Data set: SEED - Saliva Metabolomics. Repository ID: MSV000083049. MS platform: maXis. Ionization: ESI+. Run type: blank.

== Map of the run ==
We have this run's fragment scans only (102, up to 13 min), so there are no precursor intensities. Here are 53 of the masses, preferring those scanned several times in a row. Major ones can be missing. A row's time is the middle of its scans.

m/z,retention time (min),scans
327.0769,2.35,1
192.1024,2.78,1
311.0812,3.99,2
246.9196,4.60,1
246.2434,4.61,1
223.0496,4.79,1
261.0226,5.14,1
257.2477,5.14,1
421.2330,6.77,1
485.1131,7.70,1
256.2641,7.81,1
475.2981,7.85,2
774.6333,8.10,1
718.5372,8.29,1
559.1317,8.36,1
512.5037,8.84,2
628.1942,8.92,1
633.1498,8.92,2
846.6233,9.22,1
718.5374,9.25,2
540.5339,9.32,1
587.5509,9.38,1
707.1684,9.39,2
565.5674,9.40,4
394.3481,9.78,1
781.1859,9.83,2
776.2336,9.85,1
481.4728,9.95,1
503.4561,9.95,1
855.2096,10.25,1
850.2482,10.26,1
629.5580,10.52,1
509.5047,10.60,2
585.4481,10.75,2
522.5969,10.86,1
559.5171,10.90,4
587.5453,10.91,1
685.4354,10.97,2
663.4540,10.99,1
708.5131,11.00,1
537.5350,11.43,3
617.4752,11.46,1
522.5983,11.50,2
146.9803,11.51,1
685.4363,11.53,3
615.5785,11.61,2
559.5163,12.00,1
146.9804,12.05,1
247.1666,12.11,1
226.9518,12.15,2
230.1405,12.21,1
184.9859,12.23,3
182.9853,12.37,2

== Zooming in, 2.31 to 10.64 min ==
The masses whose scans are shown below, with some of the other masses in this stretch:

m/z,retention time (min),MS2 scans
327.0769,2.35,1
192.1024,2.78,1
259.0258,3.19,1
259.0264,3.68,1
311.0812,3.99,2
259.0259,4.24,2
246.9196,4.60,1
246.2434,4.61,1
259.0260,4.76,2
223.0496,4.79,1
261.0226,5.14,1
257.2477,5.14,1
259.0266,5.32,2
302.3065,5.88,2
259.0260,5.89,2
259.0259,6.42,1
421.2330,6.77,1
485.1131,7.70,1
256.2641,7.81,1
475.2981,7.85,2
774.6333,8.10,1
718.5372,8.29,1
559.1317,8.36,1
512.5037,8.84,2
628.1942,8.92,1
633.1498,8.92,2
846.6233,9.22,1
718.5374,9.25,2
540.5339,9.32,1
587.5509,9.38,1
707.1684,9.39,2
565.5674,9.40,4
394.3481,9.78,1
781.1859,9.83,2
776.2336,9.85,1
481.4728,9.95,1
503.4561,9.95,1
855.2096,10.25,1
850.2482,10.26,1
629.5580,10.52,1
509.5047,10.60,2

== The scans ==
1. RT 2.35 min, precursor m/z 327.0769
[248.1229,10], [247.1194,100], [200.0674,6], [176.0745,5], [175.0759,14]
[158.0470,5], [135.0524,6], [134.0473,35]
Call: Mass differences fit SO3 to 247.1194. Formula candidates: C12H15N4O5S+, score 0.54. If right, neutral C12H14N4O5S, [M+H]+. Under C12H15N4O5S+: assigned ions: 247.1194 C12H15N4O2+, 200.0674 C7H10N3O4+. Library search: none.

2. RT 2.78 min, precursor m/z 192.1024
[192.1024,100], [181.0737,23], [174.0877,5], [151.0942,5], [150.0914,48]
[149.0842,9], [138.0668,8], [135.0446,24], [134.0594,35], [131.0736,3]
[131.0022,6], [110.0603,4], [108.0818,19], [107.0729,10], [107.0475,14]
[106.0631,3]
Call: The ion is C11H14NO2+. Class: Pyridines and derivatives.
Assigned peaks: 192.1024 = C11H14NO2+ (precursor); 150.0914 = C9H12NO+ loss of C2H2O; 135.0446 = C8H7O2+ loss of C3H7N; 134.0594 = C8H8NO+ loss of C3H6O; 110.0603 = C6H8NO+ loss of C5H6O; 108.0818 = C7H10N+ loss of C4H4O2

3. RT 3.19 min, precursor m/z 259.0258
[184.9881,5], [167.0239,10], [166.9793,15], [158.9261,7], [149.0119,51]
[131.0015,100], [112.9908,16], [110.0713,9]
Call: Reads as metal adduct ion.

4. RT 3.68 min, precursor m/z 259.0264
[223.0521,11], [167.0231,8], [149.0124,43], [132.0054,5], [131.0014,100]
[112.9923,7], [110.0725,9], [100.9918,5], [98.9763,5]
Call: Reads as metal adduct ion.

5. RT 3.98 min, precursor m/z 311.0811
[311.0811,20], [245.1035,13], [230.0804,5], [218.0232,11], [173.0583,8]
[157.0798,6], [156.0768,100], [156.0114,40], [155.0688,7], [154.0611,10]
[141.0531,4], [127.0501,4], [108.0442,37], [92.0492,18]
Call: [M+H]+ of C12H14N4O4S, probably Sulfadimethoxine, COc1cc(NS(=O)(=O)c2ccc(N)cc2)nc(OC)n1.
Ranked candidates for C12H14N4O4S [M+H]+: 79% Sulfadimethoxine, COc1cc(NS(=O)(=O)c2ccc(N)cc2)nc(OC)n1; 9% sulphamoprine, COc1cc(OC)nc(NS(=O)(=O)c2ccc(N)cc2)n1; 5% Sulfadoxine, COc1ncnc(NS(=O)(=O)c2ccc(N)cc2)c1OC; 7% other
Assigned peaks: 311.0811 = C12H15N4O4S+ (precursor); 245.1035 = C12H13N4O2+ loss of H2O2S; 218.0232 = C6H8N3O4S+ loss of C6H7N; 156.0768 = C6H10N3O2+ loss of C6H5NO2S; 156.0114 = C6H6NO2S+ loss of C6H9N3O2; 154.0611 = C6H8N3O2+ loss of C6H7NO2S; 108.0442 = C6H6NO+; 92.0492 = C6H6N+

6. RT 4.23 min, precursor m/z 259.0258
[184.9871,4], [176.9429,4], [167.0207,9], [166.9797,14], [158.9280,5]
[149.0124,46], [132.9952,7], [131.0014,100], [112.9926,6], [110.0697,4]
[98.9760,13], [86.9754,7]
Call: Reads as metal adduct ion.

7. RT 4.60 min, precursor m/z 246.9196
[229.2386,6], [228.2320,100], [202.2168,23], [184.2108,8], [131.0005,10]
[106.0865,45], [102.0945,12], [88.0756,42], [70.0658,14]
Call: No confident formula. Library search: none.

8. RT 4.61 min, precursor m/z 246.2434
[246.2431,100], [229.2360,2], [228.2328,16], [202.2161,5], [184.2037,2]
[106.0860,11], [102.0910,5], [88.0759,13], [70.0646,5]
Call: The ion is C14H32NO2+.
Assigned peaks: 246.2431 = C14H32NO2+ (precursor); 228.2328 = C14H30NO+ loss of H2O; 202.2161 = C12H28NO+ loss of C2H4O

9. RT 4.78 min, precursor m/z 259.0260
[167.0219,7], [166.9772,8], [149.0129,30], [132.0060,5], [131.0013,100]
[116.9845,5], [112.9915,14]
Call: Reads as metal adduct ion.

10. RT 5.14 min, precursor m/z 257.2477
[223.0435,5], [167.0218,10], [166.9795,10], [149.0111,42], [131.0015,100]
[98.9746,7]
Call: Ion formula probably C16H33O2+. Some main peaks are unassigned, so the spectrum may be mixed.

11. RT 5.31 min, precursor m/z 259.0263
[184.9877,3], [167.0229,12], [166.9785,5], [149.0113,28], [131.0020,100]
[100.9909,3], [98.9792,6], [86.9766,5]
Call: Reads as metal adduct ion.

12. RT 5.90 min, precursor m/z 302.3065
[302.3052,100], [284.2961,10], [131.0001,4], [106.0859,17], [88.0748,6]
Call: Likely formula C18H39NO2 ([M+H]+, ion C18H40NO2+).
Ranked candidates: 43% 2,2'-(Tetradecylimino)diethanol, CCCCCCCCCCCCCCN(CCO)CCO as [M+H]+; 25% stearic acid, CCCCCCCCCCCCCCCCCC(=O)O as [M+NH4]+; 32% other
Assigned peaks: 302.3052 = C18H40NO2+ (precursor); 284.2961 = C18H38NO+ loss of H2O; 106.0859 = C4H12NO2+ loss of C14H28; 88.0748 = C4H10NO+

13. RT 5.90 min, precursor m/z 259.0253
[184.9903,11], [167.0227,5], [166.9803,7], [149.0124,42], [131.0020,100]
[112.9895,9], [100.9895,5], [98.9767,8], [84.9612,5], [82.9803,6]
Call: Reads as metal adduct ion.

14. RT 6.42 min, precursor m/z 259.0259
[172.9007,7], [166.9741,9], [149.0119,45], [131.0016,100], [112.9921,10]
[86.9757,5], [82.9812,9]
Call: Reads as metal adduct ion.

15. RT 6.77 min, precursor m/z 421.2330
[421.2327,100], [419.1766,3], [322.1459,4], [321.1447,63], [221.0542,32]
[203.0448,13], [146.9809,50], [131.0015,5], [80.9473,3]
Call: Likely formula C18H39O7P ([M+Na]+, ion C18H39NaO7P+).
Ranked candidates for C18H39O7P [M+Na]+: 17% Tri(butoxyethyl)phosphate, CCCCOCCOP(=O)(OCCOCCCC)OCCOCCCC; 83% other
Assigned peaks: 421.2327 = C18H39NaO7P+ (precursor); 321.1447 = C12H27NaO6P+ loss of C6H12O; 221.0542 = C6H15NaO5P+; 203.0448 = C6H13NaO4P+; 146.9809 = C2H5NaO4P+

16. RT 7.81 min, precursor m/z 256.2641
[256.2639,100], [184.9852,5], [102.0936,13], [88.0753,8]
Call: Likely formula C16H33NO ([M+H]+, ion C16H34NO+).

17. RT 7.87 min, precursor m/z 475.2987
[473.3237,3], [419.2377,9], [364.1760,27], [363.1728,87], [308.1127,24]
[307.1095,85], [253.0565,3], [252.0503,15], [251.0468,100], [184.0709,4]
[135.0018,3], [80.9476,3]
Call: Likely formula C28H43O4P ([M+H]+, ion C28H44O4P+). Class: Organic phosphoric acids and derivatives.
Assigned peaks: 419.2377 = C24H36O4P+ loss of C4H8; 363.1728 = C20H28O4P+ loss of C8H16; 307.1095 = C16H20O4P+ loss of C12H24; 251.0468 = C12H12O4P+

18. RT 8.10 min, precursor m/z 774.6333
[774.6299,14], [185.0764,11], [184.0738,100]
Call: Tentatively the lipid PC O-36:1 (C44H88NO7P, [M+H]+).
Assigned peaks: 774.6299 = C44H89NO7P+ (precursor); 184.0738 = C5H15NO4P+

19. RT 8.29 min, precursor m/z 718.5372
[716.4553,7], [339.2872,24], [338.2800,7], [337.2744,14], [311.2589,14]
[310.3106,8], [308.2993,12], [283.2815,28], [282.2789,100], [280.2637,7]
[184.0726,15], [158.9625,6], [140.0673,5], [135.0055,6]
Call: Likely formula C39H76NO8P ([M+H]+, ion C39H77NO8P+). Class: Glycerophospholipids.
Ranked candidates for C39H76NO8P [M+H]+: 23% CCCCCCCCC=CCCCCCCCC(=O)OCC(O)COP(=O)(O)OCCNC(=O)CCCCCCCCCCCCCCC; 77% other
Assigned peaks: 339.2872 = C21H39O3+; 338.2800 = C17H41NO3P+; 337.2744 = C21H37O3+; 311.2589 = C19H35O3+; 310.3106 = C20H40NO+; 282.2789 = C18H36NO+; 280.2637 = C18H34NO+; 184.0726 = C5H15NO4P+

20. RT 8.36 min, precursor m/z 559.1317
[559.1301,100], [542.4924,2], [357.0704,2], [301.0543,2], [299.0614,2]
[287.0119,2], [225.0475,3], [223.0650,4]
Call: Reads as siloxane background ion.

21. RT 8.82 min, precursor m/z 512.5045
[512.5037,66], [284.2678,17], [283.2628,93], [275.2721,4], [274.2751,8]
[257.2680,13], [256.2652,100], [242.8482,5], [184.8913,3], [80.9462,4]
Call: The ion is C32H66NO3+.
Assigned peaks: 512.5037 = C32H66NO3+ (precursor); 283.2628 = C18H35O2+; 274.2751 = C16H36NO2+; 256.2652 = C16H34NO+

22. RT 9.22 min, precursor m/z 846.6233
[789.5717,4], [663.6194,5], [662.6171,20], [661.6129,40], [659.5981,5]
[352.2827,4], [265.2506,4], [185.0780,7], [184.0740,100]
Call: Likely formula C46H88NO10P ([M+H]+, ion C46H89NO10P+).
Assigned peaks: 789.5717 = C43H82O10P+ loss of C3H7N; 662.6171 = C39H85NO4P+ loss of C7H4O6; 661.6129 = C43H81O4+ loss of C3H8NO6P; 659.5981 = C43H79O4+ loss of C3H10NO6P; 184.0740 = C5H15NO4P+

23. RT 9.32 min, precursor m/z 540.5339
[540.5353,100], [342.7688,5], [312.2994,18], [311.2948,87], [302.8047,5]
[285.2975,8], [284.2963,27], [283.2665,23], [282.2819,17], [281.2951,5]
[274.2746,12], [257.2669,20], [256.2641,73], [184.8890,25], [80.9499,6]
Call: The ion is C34H70NO3+.
Assigned peaks: 540.5353 = C34H70NO3+ (precursor); 311.2948 = C20H39O2+; 284.2963 = C18H38NO+; 283.2665 = C18H35O2+; 282.2819 = C18H36NO+; 274.2746 = C16H36NO2+; 256.2641 = C16H34NO+

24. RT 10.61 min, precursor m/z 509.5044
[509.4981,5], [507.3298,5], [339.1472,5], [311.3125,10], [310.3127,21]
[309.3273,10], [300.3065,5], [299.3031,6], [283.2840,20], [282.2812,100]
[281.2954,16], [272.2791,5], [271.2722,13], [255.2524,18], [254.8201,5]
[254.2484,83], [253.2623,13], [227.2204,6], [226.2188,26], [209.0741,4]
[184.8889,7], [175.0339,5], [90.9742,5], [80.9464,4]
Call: Likely formula C32H64N2O2 ([M+H]+, ion C32H65N2O2+).
Ranked candidates for C32H64N2O2 [M+H]+: 50% N-[2-(tetradecanoylamino)ethyl]hexadecanamide, CCCCCCCCCCCCCCCC(=O)NCCNC(=O)CCCCCCCCCCCCC; 50% other
Assigned peaks: 310.3127 = C20H40NO+ loss of C12H25NO; 309.3273 = C20H41N2+; 282.2812 = C18H36NO+; 281.2954 = C18H37N2+; 254.2484 = C16H32NO+; 253.2623 = C16H33N2+; 226.2188 = C14H28NO+

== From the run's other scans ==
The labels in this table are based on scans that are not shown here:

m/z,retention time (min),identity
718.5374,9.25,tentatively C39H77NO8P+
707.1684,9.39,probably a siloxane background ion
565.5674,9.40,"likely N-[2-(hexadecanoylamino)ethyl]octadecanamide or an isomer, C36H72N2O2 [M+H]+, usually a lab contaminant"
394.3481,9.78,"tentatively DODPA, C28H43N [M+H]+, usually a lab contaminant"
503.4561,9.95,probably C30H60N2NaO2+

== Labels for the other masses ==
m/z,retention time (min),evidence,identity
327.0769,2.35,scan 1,unlabelled
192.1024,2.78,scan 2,C11H14NO2+
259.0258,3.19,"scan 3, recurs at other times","probably a metal adduct ion (perhaps background, or a peak's tail)"
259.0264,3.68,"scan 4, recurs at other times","probably a metal adduct ion (perhaps background, or a peak's tail)"
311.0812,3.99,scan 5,"likely Sulfadimethoxine, C12H14N4O4S [M+H]+, often an added standard"
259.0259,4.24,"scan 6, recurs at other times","probably a metal adduct ion (perhaps background, or a peak's tail)"
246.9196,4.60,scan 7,unlabelled
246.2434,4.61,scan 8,C14H32NO2+
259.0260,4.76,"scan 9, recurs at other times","probably a metal adduct ion (perhaps background, or a peak's tail)"
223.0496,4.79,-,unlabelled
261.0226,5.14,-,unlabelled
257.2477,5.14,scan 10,tentatively C16H33O2+ (the spectrum may be mixed)
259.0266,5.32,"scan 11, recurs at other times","probably a metal adduct ion (perhaps background, or a peak's tail)"
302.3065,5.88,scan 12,probably C18H39NO2 [M+H]+
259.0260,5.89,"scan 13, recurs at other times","probably a metal adduct ion (perhaps background, or a peak's tail)"
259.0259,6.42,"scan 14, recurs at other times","probably a metal adduct ion (perhaps background, or a peak's tail)"
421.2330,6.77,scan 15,probably C18H39O7P [M+Na]+
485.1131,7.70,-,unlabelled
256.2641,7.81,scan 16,probably C16H33NO [M+H]+
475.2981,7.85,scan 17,probably C28H43O4P [M+H]+
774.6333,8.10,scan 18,"tentatively PC O-36:1, C44H88NO7P [M+H]+"
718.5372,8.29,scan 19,probably C39H76NO8P [M+H]+
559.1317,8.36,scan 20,probably a siloxane background ion
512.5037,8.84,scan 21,C32H66NO3+
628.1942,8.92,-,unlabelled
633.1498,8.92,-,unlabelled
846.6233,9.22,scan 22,probably C46H88NO10P [M+H]+
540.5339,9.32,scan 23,C34H70NO3+
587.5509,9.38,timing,"probably [M+Na]+ of the molecule that gives 565.5674 (likely N-[2-(hexadecanoylamino)ethyl]octadecanamide or an isomer), usually a lab contaminant"
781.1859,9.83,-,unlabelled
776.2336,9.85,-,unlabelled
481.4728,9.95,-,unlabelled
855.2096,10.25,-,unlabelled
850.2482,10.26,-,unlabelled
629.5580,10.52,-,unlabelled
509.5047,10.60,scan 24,probably C32H64N2O2 [M+H]+

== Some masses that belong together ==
- At 9.40 min, 2 masses probably come from one molecule, likely N-[2-(hexadecanoylamino)ethyl]octadecanamide or an isomer (C36H72N2O2), usually a lab contaminant: 565.5674 [M+H]+ and 587.5509 [M+Na]+.